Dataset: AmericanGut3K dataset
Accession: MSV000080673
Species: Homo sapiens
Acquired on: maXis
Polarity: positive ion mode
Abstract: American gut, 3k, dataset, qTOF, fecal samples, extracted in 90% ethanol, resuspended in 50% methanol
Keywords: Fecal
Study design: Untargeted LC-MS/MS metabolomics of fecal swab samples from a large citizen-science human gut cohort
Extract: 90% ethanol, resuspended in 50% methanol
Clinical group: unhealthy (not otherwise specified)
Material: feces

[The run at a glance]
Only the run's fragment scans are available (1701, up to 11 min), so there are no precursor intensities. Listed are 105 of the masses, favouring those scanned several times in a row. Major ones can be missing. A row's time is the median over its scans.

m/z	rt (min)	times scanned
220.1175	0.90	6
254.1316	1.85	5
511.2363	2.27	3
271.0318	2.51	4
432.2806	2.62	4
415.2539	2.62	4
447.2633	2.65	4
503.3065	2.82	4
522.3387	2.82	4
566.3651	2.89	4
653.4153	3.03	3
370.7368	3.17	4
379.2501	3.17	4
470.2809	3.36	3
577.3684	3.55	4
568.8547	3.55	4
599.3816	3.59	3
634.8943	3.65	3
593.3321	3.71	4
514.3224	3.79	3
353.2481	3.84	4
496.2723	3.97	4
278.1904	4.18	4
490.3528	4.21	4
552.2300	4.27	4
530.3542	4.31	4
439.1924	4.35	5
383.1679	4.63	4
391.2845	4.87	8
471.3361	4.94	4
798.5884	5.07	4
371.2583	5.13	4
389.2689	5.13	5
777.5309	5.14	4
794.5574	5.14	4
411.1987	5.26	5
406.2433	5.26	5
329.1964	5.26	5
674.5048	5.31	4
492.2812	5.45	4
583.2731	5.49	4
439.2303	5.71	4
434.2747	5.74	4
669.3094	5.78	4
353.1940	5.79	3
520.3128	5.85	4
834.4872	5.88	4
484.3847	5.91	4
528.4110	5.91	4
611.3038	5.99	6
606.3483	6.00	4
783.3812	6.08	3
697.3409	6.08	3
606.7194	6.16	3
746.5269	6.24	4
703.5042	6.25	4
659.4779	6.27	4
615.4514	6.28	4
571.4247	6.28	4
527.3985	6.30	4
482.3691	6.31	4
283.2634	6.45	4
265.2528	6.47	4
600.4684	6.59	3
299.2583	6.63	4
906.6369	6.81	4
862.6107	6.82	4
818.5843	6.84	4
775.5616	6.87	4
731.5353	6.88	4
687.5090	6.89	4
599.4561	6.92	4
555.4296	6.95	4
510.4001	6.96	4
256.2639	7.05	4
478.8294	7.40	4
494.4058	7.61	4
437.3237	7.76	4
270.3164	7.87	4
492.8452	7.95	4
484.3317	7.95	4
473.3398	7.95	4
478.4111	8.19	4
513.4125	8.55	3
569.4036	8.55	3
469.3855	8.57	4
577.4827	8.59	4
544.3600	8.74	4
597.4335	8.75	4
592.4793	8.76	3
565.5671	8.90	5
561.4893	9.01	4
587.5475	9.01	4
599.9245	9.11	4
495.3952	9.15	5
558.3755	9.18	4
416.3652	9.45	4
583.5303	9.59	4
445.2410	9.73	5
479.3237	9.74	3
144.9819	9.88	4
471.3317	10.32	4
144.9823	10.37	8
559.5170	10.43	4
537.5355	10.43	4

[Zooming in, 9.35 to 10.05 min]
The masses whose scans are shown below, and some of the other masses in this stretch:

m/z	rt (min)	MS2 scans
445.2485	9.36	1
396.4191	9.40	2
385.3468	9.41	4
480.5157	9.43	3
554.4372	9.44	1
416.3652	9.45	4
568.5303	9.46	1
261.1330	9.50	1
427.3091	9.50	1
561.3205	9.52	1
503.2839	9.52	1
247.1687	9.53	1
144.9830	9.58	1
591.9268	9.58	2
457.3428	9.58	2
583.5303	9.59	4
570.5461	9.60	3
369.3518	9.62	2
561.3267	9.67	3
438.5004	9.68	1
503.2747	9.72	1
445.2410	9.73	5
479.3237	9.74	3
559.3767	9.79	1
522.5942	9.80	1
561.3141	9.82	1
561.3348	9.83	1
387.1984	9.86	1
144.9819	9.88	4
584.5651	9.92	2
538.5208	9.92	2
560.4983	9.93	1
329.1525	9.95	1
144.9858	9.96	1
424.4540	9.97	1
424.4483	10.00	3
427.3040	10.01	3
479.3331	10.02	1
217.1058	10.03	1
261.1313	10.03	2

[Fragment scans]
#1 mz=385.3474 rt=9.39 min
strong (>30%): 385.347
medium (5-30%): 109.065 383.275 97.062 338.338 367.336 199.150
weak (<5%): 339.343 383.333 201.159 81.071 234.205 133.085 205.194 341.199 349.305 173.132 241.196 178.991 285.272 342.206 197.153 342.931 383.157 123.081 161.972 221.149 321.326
Tentative composition C27H45O+.

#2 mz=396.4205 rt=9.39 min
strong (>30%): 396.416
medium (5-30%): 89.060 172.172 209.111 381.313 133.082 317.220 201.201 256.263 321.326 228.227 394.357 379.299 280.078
The ion is C26H54NO+. A better scan would help confirm this.

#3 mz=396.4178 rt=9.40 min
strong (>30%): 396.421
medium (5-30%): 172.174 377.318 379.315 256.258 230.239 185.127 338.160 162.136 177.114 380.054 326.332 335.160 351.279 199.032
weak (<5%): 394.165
Tentative composition C26H54NO+. A better scan would help confirm this.

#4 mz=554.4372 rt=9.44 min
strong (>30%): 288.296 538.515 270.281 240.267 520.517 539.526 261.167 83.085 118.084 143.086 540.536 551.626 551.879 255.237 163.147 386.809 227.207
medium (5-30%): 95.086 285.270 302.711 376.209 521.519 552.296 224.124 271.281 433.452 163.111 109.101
Tentative composition C30H61NNaO6+. Another ion of the same compound would help confirm this.

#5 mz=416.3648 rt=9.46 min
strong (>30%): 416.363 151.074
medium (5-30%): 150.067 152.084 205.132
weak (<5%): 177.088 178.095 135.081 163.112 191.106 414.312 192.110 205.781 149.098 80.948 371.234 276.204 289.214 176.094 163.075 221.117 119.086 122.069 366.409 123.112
Low-mass fragments fit 135.081 C9H11O+. Formula candidates: C24H51NO2P+ 0.11. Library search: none.

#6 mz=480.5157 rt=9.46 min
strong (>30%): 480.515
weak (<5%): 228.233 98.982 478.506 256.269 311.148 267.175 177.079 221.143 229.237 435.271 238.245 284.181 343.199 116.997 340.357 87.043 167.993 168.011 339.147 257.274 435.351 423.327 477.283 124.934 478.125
Tentative composition C32H66NO+. A better scan would help confirm this.

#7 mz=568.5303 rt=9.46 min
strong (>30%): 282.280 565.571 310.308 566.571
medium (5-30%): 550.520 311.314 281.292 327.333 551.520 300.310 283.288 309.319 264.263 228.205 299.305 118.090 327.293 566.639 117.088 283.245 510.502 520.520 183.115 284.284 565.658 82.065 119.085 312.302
Likely formula C35H69NO4 ([M+H]+, ion C35H70NO4+). Much of the strong signal is not assigned to this ion.

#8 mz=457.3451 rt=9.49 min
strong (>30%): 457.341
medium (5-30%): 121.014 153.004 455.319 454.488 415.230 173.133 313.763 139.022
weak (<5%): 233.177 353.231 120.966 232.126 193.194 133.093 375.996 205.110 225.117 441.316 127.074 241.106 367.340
Tentative composition C28H45N2O3+. A better scan would help confirm this.

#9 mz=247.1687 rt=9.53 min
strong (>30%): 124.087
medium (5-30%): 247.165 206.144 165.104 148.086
Tentative composition C16H23O2+. A better scan would help confirm this. Much of the strong signal is not assigned to this ion.

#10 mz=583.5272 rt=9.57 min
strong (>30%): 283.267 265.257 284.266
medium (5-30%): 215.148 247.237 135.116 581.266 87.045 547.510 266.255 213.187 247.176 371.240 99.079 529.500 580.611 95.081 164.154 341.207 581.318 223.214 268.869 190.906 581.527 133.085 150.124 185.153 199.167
The ion is C36H71O5+. A better scan would help confirm this. Much of the strong signal is not assigned to this ion.

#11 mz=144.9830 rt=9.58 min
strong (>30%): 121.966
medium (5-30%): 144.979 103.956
Tentative composition C5H2N2NaS+. A better scan would help confirm this. Much of the strong signal is not assigned to this ion.

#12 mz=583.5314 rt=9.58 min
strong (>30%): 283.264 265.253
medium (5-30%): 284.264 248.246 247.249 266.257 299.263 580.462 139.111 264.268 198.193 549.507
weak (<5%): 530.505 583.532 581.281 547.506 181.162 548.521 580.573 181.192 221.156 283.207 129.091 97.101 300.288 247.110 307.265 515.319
Likely formula C36H70O5 ([M+H]+, ion C36H71O5+).
Peaks: 583.532: precursor; 547.506: C36H67O3+ (2 H2O lost); 283.264: C18H35O2+; 265.253: C18H33O+; 139.111: C9H15O+
Chance of each structure for C36H70O5 [M+H]+: 12-(12-hydroxyoctadecanoyloxy)octadecanoic acid, CCCCCCC(O)CCCCCCCCCCC(=O)OC(CCCCCC)CCCCCCCCCCC(=O)O 19%; 12-(7-hydroxyoctadecanoyloxy)octadecanoic acid, CCCCCCCCCCCC(O)CCCCCC(=O)OC(CCCCCC)CCCCCCCCCCC(=O)O 9%; 2-(2-hexadecanoyloxyethoxy)ethyl hexadecanoate, CCCCCCCCCCCCCCCC(=O)OCCOCCOC(=O)CCCCCCCCCCCCCCC 3%; none of these 69%

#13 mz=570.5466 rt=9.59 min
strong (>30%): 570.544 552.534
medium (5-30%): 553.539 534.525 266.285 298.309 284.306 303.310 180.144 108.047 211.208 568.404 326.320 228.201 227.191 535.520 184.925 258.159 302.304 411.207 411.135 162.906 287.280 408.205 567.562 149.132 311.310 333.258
Likely the lipid Cer 35:0;O3 (C35H71NO4, [M+H]+).

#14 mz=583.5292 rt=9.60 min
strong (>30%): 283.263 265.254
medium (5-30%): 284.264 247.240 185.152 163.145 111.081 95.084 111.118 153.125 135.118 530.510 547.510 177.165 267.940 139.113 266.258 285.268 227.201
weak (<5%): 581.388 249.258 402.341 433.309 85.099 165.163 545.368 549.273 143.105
The ion is C36H71O5+. A better scan would help confirm this.
Peaks: 547.510: C36H67O3+ (2 H2O lost); 283.263: C18H35O2+; 249.258: C18H33+; 227.201: C14H27O2+; 185.152: C11H21O2+; 135.118: C10H15+; 111.081: C7H11O+

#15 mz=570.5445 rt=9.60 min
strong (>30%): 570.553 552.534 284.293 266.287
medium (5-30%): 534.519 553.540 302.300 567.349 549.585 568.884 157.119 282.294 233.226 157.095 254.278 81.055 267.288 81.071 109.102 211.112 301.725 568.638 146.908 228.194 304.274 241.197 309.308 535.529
Losses from the precursor: H2O to 552.534. Low-mass fragments fit 109.102 C8H13+. No formula scored well. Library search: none.

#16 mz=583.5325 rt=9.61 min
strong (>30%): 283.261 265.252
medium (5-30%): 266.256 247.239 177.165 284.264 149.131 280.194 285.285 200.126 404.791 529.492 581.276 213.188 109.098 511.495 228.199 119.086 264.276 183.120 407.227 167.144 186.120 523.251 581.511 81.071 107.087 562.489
Likely formula C36H70O5 ([M+H]+, ion C36H71O5+). A better scan would help confirm this.
Peaks: 283.261: C18H35O2+; 265.252: C18H33O+; 177.165: C13H21+; 119.086: C9H11+
Chance of each structure for C36H70O5 [M+H]+: 12-(7-hydroxyoctadecanoyloxy)octadecanoic acid, CCCCCCCCCCCC(O)CCCCCC(=O)OC(CCCCCC)CCCCCCCCCCC(=O)O 17%; 12-(12-hydroxyoctadecanoyloxy)octadecanoic acid, CCCCCCC(O)CCCCCCCCCCC(=O)OC(CCCCCC)CCCCCCCCCCC(=O)O 7%; none of these 76%

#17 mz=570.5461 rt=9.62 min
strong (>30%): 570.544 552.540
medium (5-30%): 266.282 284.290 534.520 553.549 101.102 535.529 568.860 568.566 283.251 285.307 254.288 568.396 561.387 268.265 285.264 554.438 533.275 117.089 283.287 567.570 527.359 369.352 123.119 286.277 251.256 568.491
The ion is C35H72NO4+.

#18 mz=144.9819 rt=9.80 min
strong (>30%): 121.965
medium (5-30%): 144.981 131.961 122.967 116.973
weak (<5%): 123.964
Likely inorganic or metal-containing ion.

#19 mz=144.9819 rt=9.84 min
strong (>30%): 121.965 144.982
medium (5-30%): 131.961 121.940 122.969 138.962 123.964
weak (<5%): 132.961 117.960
Likely inorganic or metal-containing ion.

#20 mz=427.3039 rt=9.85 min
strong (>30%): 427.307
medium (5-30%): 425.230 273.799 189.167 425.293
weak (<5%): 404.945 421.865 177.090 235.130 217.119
Tentative composition C25H39N4O2+. A better scan would help confirm this.

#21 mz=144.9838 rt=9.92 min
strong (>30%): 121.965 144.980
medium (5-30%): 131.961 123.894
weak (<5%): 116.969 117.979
Tentative composition C5H2N2NaS+. A better scan would help confirm this. Much of the strong signal is not assigned to this ion.

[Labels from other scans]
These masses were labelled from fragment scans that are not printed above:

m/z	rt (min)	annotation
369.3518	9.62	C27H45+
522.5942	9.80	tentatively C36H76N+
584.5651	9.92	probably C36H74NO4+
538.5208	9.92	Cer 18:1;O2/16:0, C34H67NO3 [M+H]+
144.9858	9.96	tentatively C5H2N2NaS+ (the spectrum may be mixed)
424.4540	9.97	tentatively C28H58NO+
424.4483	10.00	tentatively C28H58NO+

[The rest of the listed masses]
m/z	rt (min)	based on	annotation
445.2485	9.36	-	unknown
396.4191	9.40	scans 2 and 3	probably C26H54NO+
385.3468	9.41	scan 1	tentatively C27H45O+
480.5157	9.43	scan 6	tentatively C32H66NO+
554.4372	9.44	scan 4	tentatively C30H61NNaO6+
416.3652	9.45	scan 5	unknown
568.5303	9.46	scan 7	probably C35H69NO4 [M+H]+ (the spectrum may be mixed)
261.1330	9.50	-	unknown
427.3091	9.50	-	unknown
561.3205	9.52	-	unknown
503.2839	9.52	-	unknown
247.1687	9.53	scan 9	tentatively C16H23O2+ (the spectrum may be mixed)
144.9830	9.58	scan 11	tentatively C5H2N2NaS+ (the spectrum may be mixed)
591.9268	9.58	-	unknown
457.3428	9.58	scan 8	tentatively C28H45N2O3+
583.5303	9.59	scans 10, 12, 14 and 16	probably C36H70O5 [M+H]+
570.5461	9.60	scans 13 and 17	likely Cer 35:0;O3, C35H71NO4 [M+H]+
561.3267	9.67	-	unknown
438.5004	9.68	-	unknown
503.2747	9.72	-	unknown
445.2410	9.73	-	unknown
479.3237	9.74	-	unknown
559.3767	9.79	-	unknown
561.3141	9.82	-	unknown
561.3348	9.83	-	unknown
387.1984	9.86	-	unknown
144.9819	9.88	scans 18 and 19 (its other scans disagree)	probably an inorganic or metal-containing ion
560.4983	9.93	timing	probably [M+Na]+ of the molecule that gives 538.5208 (Cer 18:1;O2/16:0)
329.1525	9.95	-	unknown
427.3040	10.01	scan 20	tentatively C25H39N4O2+
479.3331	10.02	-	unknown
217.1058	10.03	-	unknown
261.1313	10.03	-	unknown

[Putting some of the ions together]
- At 9.92 min, 2 masses probably come from one molecule, Cer 18:1;O2/16:0 (C34H67NO3): 538.5208 [M+H]+ and 560.4983 [M+Na]+.